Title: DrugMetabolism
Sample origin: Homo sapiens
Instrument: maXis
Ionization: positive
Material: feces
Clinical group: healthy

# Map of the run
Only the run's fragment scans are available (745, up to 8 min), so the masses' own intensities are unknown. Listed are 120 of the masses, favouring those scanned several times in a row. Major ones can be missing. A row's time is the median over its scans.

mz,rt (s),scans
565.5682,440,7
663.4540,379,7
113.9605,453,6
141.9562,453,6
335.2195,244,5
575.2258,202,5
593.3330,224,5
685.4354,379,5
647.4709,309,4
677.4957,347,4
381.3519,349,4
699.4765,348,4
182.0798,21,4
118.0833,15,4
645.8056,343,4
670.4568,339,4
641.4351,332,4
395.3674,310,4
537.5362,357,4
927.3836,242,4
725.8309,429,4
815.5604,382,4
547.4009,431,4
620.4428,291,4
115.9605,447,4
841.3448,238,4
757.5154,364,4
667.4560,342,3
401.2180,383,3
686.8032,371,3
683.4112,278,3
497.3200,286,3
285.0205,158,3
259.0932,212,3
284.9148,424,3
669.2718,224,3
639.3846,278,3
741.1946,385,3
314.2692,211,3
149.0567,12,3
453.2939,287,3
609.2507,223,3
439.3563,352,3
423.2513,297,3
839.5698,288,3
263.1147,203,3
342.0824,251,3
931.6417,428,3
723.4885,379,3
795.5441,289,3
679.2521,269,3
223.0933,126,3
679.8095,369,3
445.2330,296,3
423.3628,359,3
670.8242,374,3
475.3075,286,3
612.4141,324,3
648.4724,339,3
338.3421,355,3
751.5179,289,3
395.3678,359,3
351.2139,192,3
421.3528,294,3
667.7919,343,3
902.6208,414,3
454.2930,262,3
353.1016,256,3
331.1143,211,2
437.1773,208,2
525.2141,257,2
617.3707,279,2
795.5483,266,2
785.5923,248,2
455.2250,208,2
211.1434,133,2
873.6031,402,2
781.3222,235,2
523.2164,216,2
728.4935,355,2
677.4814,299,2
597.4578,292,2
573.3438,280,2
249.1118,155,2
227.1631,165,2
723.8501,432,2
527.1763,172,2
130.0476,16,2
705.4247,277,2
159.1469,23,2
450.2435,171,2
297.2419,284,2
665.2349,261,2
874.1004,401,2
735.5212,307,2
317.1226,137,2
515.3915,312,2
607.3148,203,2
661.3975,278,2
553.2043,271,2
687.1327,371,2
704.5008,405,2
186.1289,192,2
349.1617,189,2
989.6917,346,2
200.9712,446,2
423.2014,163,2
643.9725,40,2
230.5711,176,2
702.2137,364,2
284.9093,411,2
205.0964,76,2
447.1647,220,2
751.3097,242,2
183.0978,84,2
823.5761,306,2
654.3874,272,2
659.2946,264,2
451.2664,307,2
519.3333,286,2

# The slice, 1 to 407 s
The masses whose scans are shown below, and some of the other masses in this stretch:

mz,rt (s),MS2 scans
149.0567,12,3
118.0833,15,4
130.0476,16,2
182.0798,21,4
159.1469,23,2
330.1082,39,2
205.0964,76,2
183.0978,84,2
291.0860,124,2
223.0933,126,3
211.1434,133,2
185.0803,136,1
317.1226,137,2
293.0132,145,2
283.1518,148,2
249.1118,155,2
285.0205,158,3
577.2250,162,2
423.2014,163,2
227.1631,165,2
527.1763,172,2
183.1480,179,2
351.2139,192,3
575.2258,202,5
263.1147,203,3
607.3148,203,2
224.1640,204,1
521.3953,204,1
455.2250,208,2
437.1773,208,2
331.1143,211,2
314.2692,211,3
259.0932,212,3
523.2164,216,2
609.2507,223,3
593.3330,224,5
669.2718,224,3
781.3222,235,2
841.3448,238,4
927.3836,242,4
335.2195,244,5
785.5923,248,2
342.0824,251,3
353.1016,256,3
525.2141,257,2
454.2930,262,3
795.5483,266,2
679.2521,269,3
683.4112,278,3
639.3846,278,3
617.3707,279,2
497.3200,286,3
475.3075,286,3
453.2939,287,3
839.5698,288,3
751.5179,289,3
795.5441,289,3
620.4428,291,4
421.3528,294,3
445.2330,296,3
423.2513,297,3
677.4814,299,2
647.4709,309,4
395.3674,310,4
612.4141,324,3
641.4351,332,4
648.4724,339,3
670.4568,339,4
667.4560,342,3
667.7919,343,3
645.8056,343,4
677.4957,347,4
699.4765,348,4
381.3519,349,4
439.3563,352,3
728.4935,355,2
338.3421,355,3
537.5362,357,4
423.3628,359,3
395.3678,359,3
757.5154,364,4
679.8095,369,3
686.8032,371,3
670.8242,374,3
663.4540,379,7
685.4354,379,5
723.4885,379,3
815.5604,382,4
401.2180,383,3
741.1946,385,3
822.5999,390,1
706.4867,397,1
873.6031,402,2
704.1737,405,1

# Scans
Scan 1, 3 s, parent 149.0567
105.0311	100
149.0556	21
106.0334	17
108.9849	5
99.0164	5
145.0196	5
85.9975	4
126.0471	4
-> C7H10NaO2+; most likely C7H10O2 as [M+Na]+. No structure assigned. This scan alone may not settle the call. Estimated probability 0.72.
Fragment ions:
- 149.0556: precursor
- 105.0311: C5H6NaO+

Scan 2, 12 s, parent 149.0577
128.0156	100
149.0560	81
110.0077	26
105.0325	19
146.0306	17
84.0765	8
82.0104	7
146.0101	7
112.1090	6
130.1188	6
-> Ion formula probably C7H10NaO2+. This scan alone may not settle the call. Much of the strong signal is not assigned to this ion.

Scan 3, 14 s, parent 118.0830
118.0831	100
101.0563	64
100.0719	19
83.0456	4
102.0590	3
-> Losses from the precursor: NH3 to 101.0563, H2O to 100.0719.

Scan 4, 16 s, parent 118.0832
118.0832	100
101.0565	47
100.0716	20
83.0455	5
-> Losses from the precursor: NH3 to 101.0565, H2O to 100.0716, H2O + NH3 to 83.0455.

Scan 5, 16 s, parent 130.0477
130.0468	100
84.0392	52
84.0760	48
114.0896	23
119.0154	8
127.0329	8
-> Ion formula probably C3H9NNaO3+. This scan alone may not settle the call.

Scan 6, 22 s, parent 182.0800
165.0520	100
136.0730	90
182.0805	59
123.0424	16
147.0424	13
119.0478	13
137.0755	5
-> Ion formula C9H12NO3+; adduct and structure open. This scan alone may not settle the call.

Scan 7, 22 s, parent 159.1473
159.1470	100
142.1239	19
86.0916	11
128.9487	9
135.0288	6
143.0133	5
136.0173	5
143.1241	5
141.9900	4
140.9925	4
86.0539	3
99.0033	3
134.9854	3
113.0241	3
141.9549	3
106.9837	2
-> Ion formula C8H19N2O+; adduct and structure open. This scan alone may not settle the call.

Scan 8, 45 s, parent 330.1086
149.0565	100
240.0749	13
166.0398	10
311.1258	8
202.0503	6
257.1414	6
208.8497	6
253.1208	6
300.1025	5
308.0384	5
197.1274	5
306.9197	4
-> Ranked ion formulas (unconfirmed): C16H16N3O5+ 0.51. If right, neutral C16H15N3O5, [M+H]+. Under C16H16N3O5+: fragments: 240.0749 C13H10N3O2+, 202.0503 C11H8NO3+, 149.0565 C4H9N2O4+.

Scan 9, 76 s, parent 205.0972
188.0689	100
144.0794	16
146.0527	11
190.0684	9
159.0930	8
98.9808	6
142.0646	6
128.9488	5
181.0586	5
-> [M+H]+ of C11H12N2O2, probably Tryptophan, NC(Cc1c[nH]c2ccccc12)C(=O)O. Estimated probability 0.72. Class: Indoles and derivatives.
Fragment ions:
- 188.0689: C11H10NO2+
- 144.0794: C10H10N+
- 142.0646: C10H8N+
Structure candidates for C11H12N2O2 [M+H]+, most likely first:
- Tryptophan, NC(Cc1c[nH]c2ccccc12)C(=O)O: 72%
- other: 28%

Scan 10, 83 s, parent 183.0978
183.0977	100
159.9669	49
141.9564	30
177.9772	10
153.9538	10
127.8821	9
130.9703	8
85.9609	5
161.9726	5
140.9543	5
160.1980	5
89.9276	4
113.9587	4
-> Likely inorganic or metal-containing ion. Estimated probability 0.80.

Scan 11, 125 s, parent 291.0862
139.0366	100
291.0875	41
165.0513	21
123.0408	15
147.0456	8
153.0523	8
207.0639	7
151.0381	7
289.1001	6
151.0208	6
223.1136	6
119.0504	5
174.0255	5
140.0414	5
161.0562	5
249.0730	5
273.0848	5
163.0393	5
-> Ion formula C15H15O6+; adduct and structure open. This scan alone may not settle the call. Much of the strong signal is not assigned to this ion.

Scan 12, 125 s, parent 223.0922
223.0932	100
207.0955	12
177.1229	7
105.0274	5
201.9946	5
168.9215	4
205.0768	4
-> Ion formula C10H16NaO4+; adduct and structure open. This scan alone may not settle the call.

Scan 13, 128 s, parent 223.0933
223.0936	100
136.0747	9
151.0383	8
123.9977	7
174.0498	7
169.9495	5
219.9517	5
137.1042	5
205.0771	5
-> Ion formula probably C10H16NaO4+. This scan alone may not settle the call.

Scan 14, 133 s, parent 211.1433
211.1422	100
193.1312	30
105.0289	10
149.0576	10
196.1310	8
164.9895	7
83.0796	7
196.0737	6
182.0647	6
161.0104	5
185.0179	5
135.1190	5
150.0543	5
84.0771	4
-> Ion formula C11H19N2O2+; adduct and structure open. This scan alone may not settle the call.

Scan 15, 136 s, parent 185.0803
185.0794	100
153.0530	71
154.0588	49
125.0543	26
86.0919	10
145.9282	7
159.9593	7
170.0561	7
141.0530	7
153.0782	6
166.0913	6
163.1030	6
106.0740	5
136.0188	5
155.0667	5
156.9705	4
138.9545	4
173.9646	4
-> Ion formula C9H13O4+; adduct and structure open. May be an in-source fragment.

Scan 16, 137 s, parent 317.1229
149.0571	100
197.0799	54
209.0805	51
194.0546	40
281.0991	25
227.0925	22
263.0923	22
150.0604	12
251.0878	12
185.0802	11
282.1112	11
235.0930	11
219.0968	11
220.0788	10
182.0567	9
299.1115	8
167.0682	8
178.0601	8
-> Ion formula C14H21O8+; adduct and structure open. May be an in-source fragment. Estimated probability 0.98.
Fragment ions:
- 299.1115: C14H19O7+
- 281.0991: C14H17O6+
- 263.0923: C14H15O5+
- 251.0878: C13H15O5+
- 235.0930: C13H15O4+
- 227.0925: C11H15O5+
- 209.0805: C11H13O4+
- 197.0799: C10H13O4+
- 185.0802: C9H13O4+
- 167.0682: C9H11O3+

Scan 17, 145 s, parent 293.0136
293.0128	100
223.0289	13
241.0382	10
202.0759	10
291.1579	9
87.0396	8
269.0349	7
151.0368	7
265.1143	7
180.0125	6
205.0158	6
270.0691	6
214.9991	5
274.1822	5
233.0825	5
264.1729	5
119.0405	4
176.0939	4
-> Ion formula C9H10N4NaO2S2+; adduct and structure open. Another ion of the same compound would help confirm this.

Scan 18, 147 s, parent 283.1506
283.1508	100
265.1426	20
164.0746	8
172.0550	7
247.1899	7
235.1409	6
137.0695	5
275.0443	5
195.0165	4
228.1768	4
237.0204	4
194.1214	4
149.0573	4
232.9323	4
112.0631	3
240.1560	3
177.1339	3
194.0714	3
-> Ion formula probably C15H23O5+. This scan alone may not settle the call.

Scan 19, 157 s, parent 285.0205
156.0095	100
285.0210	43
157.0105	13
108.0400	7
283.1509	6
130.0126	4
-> Tentatively Sulfaclozine, Nc1ccc(S(=O)(=O)Nc2cncc(Cl)n2)cc1 or a related isomer (C10H9ClN4O2S, [M+H]+). Estimated probability 0.70. Class: Benzene and substituted derivatives. This scan alone may not settle the call.
Structure candidates for C10H9ClN4O2S [M+H]+, most likely first:
- Sulfaclozine, Nc1ccc(S(=O)(=O)Nc2cncc(Cl)n2)cc1: 29%
- Sulfachloropyridazine, Nc1ccc(S(=O)(=O)Nc2ccc(Cl)nn2)cc1: 29%
- other: 42%

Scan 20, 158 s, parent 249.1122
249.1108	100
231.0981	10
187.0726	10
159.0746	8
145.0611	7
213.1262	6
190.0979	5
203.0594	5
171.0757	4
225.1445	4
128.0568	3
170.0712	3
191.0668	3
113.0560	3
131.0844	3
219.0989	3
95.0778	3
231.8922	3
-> Ion formula probably C14H17O4+.

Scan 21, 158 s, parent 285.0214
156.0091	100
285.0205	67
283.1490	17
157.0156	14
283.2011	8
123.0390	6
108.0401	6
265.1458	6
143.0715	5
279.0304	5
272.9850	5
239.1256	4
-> Tentatively Sulfachloropyridazine, Nc1ccc(S(=O)(=O)Nc2ccc(Cl)nn2)cc1 (C10H9ClN4O2S, [M+H]+). Estimated probability 0.56. Class: Benzene and substituted derivatives.
Structure candidates for C10H9ClN4O2S [M+H]+, most likely first:
- Sulfachloropyridazine, Nc1ccc(S(=O)(=O)Nc2ccc(Cl)nn2)cc1: 56%
- Sulfaclozine, Nc1ccc(S(=O)(=O)Nc2cncc(Cl)n2)cc1: 25%
- other: 19%

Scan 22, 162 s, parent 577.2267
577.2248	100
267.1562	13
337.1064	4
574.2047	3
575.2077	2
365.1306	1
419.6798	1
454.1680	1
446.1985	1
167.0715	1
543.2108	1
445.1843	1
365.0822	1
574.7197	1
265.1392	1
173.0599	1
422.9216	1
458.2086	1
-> C27H38NaO12+; most likely C27H38O12 as [M+Na]+. No structure assigned. Estimated probability 0.87. Class: Lignan glycosides. Another ion of the same compound would help confirm this.
Fragment ions:
- 577.2248: precursor
- 365.1306: C20H22NaO5+
- 265.1392: C13H22NaO4+
- 173.0599: C11H9O2+

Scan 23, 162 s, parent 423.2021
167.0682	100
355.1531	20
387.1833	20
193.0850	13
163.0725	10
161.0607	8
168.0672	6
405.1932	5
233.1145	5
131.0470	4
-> Tentatively 5,5'-Dimethoxysecoisolariciresinol, COc1cc(CC(CO)C(CO)Cc2cc(OC)c(O)c(OC)c2)cc(OC)c1O (C22H30O8, [M+H]+). Estimated probability 0.55. Class: Dibenzylbutane lignans.
Fragment ions:
- 405.1932: C22H29O7+
- 355.1531: C21H23O5+
- 233.1145: C14H17O3+
- 193.0850: C11H13O3+
- 167.0682: C9H11O3+
- 161.0607: C10H9O2+
- 131.0470: C9H7O+
Structure candidates for C22H30O8 [M+H]+, most likely first:
- 5,5'-Dimethoxysecoisolariciresinol, COc1cc(CC(CO)C(CO)Cc2cc(OC)c(O)c(OC)c2)cc(OC)c1O: 55%
- other: 45%

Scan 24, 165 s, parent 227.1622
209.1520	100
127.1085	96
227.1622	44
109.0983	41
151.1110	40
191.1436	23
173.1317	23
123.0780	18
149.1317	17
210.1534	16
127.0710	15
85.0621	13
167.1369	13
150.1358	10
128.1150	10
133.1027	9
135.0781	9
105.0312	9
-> C13H23O3+; most likely C13H22O3 as [M+H]+. No structure assigned.

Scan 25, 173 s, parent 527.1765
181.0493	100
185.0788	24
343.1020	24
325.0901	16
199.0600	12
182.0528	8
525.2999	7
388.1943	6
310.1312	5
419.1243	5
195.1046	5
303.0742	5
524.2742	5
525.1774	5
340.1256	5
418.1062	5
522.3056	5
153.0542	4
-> C24H31O13+; most likely C24H30O13 as [M+H]+. No structure assigned. Estimated probability 0.78.
Fragment ions:
- 343.1020: C15H19O9+
- 325.0901: C15H17O8+
- 199.0600: C9H11O5+
- 185.0788: C9H13O4+
- 181.0493: C9H9O4+
- 153.0542: C8H9O3+
Structure candidates for C24H30O13 [M+H]+, most likely first:
- COc1cc(C(=O)OCC2OC(Oc3cc(OC)c(OC)c(OC)c3)C(O)C(O)C2O)cc(OC)c1O: 21%
- COc1cc(OC)c(OC2OC(COC(=O)c3cc(OC)c(O)c(OC)c3)C(O)C(O)C2O)c(OC)c1 (in silico): 3%
- other: 76%

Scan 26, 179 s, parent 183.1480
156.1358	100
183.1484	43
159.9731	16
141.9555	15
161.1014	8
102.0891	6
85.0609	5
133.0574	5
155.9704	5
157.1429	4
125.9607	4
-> Ion formula C10H19N2O+; adduct and structure open. This scan alone may not settle the call. Much of the strong signal is not assigned to this ion.

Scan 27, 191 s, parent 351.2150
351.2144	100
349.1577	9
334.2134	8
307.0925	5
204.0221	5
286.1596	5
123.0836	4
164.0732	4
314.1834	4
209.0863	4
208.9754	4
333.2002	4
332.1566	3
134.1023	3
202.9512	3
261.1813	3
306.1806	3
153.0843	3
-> Ion formula probably C20H31O5+. This scan alone may not settle the call.

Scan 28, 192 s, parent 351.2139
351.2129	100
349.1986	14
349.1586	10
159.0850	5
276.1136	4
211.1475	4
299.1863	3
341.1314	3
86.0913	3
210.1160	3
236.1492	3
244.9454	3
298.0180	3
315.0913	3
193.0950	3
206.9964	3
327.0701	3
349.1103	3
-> Ion formula probably C18H32NaO5+. This scan alone may not settle the call.

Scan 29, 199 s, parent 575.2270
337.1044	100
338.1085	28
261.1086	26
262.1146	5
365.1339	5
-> Ion formula probably C31H36NaO9+. Estimated probability 0.60.

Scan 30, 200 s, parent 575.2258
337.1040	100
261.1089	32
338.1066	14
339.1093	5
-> Ion formula probably C31H36NaO9+. Estimated probability 0.60.

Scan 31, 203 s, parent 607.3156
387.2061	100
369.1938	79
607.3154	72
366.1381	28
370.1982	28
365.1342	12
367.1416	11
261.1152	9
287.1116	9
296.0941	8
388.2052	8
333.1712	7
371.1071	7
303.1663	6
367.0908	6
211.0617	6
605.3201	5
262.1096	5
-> Ion formula probably C33H43N4O7+. This scan alone may not settle the call. Estimated probability 0.71.
Fragment ions:
- 607.3154: precursor
- 388.2052: C17H30N3O7+
- 371.1071: C20H19O7+
- 367.0908: C19H15N2O6+
- 211.0617: C11H7N4O+

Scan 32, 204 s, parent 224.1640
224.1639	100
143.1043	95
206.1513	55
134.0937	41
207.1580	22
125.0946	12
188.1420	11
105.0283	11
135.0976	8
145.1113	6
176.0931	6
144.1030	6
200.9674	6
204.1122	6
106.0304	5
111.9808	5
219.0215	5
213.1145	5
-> Ion formula probably C13H22NO2+. Estimated probability 0.55.
Fragment ions:
- 224.1639: precursor
- 206.1513: C13H20NO+
- 188.1420: C13H18N+
- 143.1043: C8H15O2+
- 125.0946: C8H13O+

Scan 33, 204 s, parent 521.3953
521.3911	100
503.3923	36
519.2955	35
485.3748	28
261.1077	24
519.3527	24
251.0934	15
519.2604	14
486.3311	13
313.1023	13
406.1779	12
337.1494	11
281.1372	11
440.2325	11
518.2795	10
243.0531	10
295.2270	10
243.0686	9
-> Losses from the precursor: 2 H2O to 485.3748.

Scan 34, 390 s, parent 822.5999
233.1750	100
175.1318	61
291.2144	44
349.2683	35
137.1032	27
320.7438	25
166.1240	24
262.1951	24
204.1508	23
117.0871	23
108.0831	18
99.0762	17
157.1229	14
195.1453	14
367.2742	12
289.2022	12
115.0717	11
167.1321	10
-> Fragments with one fitting formula: 157.1229 C9H17O2+.

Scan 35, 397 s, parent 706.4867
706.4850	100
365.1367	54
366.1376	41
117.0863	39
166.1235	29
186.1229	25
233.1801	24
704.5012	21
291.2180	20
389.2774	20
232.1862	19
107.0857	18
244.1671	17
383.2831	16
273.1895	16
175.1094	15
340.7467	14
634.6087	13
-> Fragments with one fitting formula: 166.1235 C10H16NO+, 107.0857 C8H11+.

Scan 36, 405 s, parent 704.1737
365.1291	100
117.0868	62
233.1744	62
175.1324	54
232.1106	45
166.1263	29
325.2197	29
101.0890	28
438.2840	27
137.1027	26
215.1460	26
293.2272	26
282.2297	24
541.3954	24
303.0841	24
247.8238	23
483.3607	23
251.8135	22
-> Unknown.

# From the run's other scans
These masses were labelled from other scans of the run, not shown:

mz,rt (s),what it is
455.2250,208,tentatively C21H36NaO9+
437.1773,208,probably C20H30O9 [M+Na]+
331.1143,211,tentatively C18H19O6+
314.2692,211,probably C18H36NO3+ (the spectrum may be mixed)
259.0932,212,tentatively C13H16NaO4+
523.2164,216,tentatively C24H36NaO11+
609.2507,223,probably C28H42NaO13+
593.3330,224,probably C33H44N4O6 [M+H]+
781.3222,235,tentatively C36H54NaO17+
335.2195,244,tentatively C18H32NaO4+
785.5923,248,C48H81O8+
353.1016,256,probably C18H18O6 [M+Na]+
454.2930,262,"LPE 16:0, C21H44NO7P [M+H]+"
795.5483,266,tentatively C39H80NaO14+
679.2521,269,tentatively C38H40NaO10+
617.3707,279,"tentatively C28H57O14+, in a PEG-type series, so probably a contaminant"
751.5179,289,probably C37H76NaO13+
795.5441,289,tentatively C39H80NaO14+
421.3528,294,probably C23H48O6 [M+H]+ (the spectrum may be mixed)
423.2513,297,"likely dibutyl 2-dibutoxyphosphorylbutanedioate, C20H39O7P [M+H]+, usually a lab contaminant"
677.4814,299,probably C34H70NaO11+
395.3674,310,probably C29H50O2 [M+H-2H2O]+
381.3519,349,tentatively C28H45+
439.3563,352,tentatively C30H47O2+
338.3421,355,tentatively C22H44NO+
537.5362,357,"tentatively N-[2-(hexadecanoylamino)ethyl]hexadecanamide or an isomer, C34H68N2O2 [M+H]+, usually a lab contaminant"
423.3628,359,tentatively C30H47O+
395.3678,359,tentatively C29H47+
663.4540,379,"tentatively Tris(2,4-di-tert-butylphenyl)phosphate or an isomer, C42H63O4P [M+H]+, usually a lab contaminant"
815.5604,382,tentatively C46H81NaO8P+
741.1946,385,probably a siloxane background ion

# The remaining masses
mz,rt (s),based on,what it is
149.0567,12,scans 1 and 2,probably C7H10O2 [M+Na]+
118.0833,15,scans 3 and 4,unassigned
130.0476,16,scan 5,tentatively C3H9NNaO3+
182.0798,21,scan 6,probably C9H12NO3+
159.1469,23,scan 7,probably C8H19N2O+
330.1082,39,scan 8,unassigned
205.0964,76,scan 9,"likely Tryptophan, C11H12N2O2 [M+H]+"
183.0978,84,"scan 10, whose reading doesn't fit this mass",unassigned
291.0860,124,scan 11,probably C15H15O6+ (the spectrum may be mixed)
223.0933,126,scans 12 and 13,probably C10H16NaO4+
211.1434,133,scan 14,probably C11H19N2O2+
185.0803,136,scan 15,probably C9H13O4+
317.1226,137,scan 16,C14H21O8+
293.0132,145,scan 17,probably C9H10N4NaO2S2+
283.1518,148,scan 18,tentatively C15H23O5+
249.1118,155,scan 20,tentatively C14H17O4+
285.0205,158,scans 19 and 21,"tentatively Sulfaclozine or an isomer, C10H9ClN4O2S [M+H]+, often an added standard"
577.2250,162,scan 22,probably C27H38O12 [M+Na]+
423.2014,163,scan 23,"tentatively 5,5'-Dimethoxysecoisolariciresinol, C22H30O8 [M+H]+"
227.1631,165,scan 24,probably C13H22O3 [M+H]+
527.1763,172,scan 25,probably C24H30O13 [M+H]+
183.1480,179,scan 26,probably C10H19N2O+ (the spectrum may be mixed)
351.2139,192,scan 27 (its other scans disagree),tentatively C20H31O5+
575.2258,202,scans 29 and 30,tentatively C31H36NaO9+
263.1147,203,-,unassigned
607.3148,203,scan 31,tentatively C33H43N4O7+
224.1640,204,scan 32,tentatively C13H22NO2+
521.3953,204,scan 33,unassigned
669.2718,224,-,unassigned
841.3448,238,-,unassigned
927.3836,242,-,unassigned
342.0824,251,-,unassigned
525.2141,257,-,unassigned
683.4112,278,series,"probably an ethoxylated polymer, one of a series 44.026 Da apart in neutral mass"
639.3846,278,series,"probably an ethoxylated polymer, one of a series 44.026 Da apart in neutral mass"
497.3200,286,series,"probably an ethoxylated polymer, one of a series 44.026 Da apart in neutral mass"
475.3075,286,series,"probably an ethoxylated polymer, one of a series 44.026 Da apart in neutral mass"
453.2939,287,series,"probably an ethoxylated polymer, one of a series 44.026 Da apart in neutral mass"
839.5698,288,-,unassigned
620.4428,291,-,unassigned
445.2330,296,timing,"probably [M+Na]+ of the molecule that gives 423.2513 (likely dibutyl 2-dibutoxyphosphorylbutanedioate), usually a lab contaminant"
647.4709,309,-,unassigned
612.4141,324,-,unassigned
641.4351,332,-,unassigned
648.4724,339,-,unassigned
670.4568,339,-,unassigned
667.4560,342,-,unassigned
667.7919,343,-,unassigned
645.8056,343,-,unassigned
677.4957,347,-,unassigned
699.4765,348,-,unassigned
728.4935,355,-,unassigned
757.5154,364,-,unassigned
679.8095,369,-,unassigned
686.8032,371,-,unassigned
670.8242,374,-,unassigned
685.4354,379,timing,"probably [M+Na]+ of the molecule that gives 663.4540 (tentatively Tris(2,4-di-tert-butylphenyl)phosphate or an isomer), usually a lab contaminant"
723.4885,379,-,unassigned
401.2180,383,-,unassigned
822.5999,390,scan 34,unassigned
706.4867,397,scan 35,unassigned
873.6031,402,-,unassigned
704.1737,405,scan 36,unassigned

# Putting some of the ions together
- At 297 s, 2 masses probably come from one molecule, likely dibutyl 2-dibutoxyphosphorylbutanedioate (C20H39O7P), usually a lab contaminant: 423.2513 [M+H]+ and 445.2330 [M+Na]+.
- At 379 s, 2 masses probably come from one molecule, tentatively Tris(2,4-di-tert-butylphenyl)phosphate or an isomer (C42H63O4P), usually a lab contaminant: 663.4540 [M+H]+ and 685.4354 [M+Na]+.